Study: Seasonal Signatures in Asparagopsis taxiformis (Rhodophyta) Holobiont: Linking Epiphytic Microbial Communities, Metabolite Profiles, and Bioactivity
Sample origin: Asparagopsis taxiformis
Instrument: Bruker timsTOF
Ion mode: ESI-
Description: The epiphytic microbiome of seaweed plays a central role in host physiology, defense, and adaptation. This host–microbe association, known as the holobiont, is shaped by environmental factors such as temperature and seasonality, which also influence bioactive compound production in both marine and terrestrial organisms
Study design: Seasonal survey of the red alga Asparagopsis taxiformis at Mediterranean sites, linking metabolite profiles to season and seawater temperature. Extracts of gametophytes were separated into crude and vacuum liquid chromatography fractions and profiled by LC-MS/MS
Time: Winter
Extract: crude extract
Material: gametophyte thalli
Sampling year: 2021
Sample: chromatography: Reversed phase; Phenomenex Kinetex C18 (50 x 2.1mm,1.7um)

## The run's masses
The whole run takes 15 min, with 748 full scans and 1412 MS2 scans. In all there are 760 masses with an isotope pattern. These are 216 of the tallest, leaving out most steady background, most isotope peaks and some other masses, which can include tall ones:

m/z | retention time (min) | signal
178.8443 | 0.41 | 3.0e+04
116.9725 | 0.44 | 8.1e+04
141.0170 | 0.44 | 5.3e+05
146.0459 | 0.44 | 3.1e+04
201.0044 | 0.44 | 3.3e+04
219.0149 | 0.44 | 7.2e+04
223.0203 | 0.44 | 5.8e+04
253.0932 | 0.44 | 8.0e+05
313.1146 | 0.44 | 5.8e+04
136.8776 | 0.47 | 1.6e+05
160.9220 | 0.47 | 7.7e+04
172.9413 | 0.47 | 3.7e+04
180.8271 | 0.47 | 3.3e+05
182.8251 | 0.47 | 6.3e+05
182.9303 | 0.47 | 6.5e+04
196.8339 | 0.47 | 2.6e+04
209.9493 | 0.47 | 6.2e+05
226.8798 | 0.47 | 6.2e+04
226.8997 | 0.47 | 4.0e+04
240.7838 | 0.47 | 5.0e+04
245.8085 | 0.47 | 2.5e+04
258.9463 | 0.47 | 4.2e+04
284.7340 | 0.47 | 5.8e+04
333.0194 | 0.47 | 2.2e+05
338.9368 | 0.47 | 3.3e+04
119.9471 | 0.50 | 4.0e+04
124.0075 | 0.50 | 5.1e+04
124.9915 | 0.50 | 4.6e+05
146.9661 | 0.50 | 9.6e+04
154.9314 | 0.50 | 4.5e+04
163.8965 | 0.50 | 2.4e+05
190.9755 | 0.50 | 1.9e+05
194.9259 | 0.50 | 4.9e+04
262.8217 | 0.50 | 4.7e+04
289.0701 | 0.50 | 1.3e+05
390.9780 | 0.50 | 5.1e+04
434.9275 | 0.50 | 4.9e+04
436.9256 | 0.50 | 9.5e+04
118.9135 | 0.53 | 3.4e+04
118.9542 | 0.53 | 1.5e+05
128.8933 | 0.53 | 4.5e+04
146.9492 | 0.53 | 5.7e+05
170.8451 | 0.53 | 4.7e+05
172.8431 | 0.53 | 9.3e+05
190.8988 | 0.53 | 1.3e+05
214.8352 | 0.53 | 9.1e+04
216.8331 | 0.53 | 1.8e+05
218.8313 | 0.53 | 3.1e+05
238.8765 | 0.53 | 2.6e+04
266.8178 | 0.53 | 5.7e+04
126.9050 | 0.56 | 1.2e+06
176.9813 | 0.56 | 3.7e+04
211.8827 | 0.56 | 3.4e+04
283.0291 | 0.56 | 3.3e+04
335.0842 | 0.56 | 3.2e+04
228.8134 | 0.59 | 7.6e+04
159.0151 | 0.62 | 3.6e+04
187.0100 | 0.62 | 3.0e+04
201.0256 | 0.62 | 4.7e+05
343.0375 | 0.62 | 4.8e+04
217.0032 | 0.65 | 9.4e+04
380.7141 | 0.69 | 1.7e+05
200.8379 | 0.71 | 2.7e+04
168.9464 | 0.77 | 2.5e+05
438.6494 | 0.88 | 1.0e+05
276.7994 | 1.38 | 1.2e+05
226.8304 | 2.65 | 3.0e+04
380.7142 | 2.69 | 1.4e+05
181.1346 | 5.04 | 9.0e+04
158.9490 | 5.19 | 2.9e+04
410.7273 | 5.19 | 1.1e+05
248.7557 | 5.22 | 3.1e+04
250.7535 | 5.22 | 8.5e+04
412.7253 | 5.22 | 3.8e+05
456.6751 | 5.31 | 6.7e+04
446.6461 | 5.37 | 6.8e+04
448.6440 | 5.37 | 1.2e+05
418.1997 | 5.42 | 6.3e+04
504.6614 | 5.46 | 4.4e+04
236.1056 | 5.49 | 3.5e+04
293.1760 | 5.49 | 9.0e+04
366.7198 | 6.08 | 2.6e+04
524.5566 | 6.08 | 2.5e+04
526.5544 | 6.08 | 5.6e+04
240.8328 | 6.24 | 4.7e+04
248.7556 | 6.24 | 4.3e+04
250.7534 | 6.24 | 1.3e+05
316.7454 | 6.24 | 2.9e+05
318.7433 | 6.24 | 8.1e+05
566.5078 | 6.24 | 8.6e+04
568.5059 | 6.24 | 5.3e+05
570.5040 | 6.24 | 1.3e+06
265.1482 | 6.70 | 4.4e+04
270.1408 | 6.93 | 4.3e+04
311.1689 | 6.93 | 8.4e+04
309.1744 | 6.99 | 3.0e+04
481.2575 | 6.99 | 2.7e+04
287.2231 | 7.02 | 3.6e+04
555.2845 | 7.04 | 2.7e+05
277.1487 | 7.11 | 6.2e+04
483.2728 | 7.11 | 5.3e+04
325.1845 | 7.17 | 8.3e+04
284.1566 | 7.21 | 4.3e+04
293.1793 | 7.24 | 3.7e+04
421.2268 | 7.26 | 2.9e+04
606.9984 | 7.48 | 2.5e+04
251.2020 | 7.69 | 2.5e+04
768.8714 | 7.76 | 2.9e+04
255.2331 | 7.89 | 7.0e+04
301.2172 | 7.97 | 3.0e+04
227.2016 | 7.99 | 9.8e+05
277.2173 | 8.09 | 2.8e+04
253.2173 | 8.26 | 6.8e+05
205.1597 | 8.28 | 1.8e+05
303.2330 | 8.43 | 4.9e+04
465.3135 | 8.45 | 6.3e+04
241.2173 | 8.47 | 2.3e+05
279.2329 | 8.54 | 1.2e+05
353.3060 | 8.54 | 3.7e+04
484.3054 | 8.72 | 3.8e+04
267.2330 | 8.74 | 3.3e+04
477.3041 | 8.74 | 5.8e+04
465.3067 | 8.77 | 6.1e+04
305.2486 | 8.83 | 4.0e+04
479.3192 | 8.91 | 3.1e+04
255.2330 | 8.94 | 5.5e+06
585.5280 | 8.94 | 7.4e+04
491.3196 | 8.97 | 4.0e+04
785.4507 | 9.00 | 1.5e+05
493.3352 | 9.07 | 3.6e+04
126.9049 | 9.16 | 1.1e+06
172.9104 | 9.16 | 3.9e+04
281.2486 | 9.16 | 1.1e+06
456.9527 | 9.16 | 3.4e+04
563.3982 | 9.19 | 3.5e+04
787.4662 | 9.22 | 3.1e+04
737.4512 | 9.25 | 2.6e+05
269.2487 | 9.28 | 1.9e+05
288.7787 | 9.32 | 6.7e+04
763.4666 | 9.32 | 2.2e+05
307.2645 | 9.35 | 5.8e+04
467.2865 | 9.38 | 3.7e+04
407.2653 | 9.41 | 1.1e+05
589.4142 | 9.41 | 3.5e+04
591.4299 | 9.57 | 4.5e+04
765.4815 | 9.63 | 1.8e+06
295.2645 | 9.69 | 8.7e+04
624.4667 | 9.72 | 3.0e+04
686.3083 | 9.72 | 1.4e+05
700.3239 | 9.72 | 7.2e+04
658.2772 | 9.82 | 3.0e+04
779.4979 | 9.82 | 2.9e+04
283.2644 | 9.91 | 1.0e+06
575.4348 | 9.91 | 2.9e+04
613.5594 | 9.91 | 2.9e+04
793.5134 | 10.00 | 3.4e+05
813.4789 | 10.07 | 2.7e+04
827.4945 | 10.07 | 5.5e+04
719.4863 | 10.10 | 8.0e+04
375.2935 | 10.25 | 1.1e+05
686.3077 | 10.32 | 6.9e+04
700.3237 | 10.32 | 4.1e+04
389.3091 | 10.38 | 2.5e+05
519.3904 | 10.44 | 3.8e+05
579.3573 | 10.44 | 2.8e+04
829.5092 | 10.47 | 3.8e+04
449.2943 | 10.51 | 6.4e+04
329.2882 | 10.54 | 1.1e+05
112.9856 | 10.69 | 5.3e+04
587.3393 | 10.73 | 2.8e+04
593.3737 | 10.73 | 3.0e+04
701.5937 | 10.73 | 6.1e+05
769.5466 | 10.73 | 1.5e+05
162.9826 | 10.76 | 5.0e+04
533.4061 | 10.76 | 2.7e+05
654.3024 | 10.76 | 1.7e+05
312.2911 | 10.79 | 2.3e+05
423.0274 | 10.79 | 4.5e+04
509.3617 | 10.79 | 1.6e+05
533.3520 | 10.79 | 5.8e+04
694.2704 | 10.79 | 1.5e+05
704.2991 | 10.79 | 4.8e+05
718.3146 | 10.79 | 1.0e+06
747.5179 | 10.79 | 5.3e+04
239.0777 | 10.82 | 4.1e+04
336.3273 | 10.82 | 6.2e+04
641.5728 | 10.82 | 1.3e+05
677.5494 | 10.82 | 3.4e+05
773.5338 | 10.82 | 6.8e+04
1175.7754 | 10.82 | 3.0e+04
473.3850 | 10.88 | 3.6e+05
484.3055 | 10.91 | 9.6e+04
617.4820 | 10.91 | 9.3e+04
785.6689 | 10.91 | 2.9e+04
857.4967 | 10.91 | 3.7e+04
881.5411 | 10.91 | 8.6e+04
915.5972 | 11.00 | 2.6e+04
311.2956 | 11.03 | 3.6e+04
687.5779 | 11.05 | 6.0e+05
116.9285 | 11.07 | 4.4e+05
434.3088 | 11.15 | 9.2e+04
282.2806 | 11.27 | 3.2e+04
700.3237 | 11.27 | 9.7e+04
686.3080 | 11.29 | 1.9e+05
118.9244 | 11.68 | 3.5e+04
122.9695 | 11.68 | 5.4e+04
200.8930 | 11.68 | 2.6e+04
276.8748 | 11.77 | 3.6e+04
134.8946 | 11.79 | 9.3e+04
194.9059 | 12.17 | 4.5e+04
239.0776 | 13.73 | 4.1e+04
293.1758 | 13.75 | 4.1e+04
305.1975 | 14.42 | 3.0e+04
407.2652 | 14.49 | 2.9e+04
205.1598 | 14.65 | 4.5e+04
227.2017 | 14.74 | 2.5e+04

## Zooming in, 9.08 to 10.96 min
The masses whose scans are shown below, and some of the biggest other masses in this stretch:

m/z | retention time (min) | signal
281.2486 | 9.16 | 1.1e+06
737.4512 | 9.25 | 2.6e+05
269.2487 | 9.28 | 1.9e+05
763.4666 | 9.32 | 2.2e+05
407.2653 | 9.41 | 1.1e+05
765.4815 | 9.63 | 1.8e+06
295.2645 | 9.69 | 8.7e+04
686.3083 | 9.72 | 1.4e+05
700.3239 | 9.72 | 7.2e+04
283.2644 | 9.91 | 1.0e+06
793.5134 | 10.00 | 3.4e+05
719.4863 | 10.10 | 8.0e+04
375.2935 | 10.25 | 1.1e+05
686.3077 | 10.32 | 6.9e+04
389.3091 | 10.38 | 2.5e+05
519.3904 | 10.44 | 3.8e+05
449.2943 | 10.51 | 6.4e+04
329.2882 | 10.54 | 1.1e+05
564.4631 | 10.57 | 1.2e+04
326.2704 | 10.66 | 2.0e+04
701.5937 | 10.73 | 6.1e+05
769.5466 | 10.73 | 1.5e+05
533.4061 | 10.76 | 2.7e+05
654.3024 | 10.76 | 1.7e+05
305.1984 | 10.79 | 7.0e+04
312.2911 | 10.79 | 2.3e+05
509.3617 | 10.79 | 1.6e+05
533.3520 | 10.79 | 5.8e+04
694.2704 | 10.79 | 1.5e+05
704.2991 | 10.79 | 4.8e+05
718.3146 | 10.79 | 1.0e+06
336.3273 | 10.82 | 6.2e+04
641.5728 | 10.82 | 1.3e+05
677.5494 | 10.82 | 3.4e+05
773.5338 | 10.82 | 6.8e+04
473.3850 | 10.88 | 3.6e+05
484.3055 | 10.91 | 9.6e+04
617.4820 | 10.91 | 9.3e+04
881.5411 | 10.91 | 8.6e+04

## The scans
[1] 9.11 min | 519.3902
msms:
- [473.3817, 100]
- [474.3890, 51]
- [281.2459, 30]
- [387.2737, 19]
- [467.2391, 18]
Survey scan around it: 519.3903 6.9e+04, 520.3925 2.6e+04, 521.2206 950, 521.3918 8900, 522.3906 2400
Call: Best ion formula, uncertain: C28H55O8-. A better scan would help confirm this.

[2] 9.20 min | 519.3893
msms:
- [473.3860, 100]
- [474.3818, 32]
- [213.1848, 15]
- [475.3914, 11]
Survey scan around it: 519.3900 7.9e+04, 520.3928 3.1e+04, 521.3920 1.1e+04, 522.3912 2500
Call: Ion formula C28H55O8-; adduct and structure open. A better scan would help confirm this. Confidence 0.96.
Fragment ions: 473.3860 C27H53O6-

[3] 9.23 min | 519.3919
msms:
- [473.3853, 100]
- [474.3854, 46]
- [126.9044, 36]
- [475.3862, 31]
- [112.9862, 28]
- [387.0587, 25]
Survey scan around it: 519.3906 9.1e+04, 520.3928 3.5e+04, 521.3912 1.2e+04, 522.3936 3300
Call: Ion formula C28H55O8-; adduct and structure open. A better scan would help confirm this. Some main peaks are unassigned, so the spectrum may be mixed.

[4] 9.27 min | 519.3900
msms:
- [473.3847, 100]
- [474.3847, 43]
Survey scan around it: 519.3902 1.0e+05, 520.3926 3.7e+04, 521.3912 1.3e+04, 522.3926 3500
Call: Best ion formula, uncertain: C28H55O8-. Confidence 0.72.
Fragment ions: 473.3847 C27H53O6-

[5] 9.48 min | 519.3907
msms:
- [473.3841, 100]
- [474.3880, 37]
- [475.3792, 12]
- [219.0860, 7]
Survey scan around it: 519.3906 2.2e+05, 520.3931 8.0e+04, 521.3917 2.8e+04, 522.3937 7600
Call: Best ion formula, uncertain: C28H55O8-. A better scan would help confirm this. Confidence 0.89.
Fragment ions: 473.3841 C27H53O6-

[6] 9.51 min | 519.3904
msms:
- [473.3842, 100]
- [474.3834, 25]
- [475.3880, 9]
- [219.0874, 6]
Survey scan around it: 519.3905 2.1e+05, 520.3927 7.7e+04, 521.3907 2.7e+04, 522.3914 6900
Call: Ion formula C28H55O8-; adduct and structure open. A better scan would help confirm this. Confidence 0.92.
Fragment ions: 473.3842 C27H53O6- | 219.0874 C9H15O6-

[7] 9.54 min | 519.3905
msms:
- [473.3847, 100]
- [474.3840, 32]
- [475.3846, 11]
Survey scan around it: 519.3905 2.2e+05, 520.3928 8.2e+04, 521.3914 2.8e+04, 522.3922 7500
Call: Best ion formula, uncertain: C28H55O8-. Confidence 0.72.
Fragment ions: 473.3847 C27H53O6-

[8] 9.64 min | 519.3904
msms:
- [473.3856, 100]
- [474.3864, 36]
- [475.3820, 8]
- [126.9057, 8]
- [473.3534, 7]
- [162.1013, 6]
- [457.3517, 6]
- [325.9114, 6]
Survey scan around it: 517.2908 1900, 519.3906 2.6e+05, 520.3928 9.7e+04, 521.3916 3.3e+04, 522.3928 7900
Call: Ion formula C28H55O8-; adduct and structure open. A better scan would help confirm this. Confidence 0.95.
Fragment ions: 473.3856 C27H53O6-

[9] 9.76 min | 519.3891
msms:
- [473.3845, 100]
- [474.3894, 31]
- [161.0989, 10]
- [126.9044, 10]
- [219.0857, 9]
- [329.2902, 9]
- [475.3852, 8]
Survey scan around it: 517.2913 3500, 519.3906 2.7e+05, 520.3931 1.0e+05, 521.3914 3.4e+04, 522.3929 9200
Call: Ion formula C28H55O8-; adduct and structure open. A better scan would help confirm this. Confidence 0.95.
Fragment ions: 473.3845 C27H53O6-

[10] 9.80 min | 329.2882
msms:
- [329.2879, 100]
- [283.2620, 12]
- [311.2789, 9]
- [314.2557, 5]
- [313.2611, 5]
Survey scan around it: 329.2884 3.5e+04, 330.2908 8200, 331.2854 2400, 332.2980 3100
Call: Best ion formula, uncertain: C20H41OS-. A better scan would help confirm this.

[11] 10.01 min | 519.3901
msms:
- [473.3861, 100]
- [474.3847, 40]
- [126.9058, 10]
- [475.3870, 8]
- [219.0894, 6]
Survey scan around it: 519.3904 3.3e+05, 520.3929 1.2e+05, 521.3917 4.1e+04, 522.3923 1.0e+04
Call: Best ion formula, uncertain: C28H55O8-. A better scan would help confirm this. Confidence 0.87.
Fragment ions: 473.3861 C27H53O6-

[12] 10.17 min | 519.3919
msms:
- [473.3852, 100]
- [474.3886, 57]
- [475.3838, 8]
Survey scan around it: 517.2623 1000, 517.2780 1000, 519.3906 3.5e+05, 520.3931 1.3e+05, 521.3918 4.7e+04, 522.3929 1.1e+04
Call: Ion formula C28H55O8-; adduct and structure open. A better scan would help confirm this. Confidence 0.92.
Fragment ions: 473.3852 C27H53O6-

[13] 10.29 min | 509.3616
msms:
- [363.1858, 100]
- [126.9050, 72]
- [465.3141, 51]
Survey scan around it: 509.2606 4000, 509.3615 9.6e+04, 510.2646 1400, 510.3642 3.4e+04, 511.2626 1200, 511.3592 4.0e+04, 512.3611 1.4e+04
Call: Best ion formula, uncertain: C27H54ClO6-. Another ion of the same compound would help confirm this. Some main peaks are unassigned, so the spectrum may be mixed.

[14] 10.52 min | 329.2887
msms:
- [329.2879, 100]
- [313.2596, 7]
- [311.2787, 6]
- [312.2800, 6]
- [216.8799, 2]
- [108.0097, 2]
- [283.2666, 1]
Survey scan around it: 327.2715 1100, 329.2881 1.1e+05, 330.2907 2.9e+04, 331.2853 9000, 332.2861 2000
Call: Best ion formula, uncertain: C20H41OS-. A better scan would help confirm this.

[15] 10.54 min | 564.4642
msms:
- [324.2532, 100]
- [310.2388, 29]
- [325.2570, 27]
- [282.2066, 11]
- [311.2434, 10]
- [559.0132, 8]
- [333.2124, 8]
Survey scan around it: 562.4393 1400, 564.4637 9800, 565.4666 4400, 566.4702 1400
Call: Likely formula C34H63NO5 ([M-H]-, ion C34H62NO5-).

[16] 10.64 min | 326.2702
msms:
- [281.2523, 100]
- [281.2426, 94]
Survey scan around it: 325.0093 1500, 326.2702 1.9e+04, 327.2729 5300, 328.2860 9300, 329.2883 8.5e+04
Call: Ion formula C19H36NO3-; adduct and structure open. A better scan would help confirm this. Some main peaks are unassigned, so the spectrum may be mixed.

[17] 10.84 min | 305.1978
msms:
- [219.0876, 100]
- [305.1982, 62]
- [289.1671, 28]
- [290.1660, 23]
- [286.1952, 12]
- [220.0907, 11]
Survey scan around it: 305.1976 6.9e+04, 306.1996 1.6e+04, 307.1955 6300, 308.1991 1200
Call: Best ion formula, uncertain: C15H29O6-. A better scan would help confirm this. Confidence 0.79.
Fragment ions: 305.1982 C15H29O6- (precursor) | 219.0876 C9H15O6-

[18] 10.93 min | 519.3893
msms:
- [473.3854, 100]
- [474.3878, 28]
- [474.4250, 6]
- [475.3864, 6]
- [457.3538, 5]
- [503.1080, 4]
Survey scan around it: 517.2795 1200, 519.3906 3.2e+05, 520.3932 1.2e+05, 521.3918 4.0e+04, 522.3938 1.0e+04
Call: Best ion formula, uncertain: C28H55O8-. Confidence 0.72.
Fragment ions: 473.3854 C27H53O6- | 457.3538 C26H49O6-

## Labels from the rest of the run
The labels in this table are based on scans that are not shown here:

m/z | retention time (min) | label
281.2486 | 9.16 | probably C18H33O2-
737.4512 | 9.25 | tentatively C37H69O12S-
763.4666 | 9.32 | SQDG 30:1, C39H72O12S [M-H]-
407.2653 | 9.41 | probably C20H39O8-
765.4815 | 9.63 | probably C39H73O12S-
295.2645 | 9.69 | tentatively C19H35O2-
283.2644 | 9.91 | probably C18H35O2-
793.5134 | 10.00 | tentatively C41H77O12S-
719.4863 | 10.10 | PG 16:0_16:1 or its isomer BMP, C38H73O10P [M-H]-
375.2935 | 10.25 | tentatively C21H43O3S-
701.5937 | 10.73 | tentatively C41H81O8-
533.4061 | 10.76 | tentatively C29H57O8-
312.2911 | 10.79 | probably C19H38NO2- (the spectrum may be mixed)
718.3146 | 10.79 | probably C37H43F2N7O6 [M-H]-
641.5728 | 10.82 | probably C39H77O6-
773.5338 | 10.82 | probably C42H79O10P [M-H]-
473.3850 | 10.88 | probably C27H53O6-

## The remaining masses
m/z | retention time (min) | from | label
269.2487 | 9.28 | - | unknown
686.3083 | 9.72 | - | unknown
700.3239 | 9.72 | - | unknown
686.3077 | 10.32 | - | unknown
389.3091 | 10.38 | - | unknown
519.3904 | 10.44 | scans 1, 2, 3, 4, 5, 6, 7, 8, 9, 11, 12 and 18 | tentatively C28H55O8-
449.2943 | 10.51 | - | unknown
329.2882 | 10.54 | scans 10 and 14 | tentatively C20H41OS-
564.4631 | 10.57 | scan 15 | probably C34H63NO5 [M-H]-
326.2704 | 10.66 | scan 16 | probably C19H36NO3- (the spectrum may be mixed)
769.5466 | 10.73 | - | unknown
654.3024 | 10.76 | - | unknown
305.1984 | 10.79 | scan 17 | tentatively C15H29O6-
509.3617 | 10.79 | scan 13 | tentatively C27H54ClO6- (the spectrum may be mixed)
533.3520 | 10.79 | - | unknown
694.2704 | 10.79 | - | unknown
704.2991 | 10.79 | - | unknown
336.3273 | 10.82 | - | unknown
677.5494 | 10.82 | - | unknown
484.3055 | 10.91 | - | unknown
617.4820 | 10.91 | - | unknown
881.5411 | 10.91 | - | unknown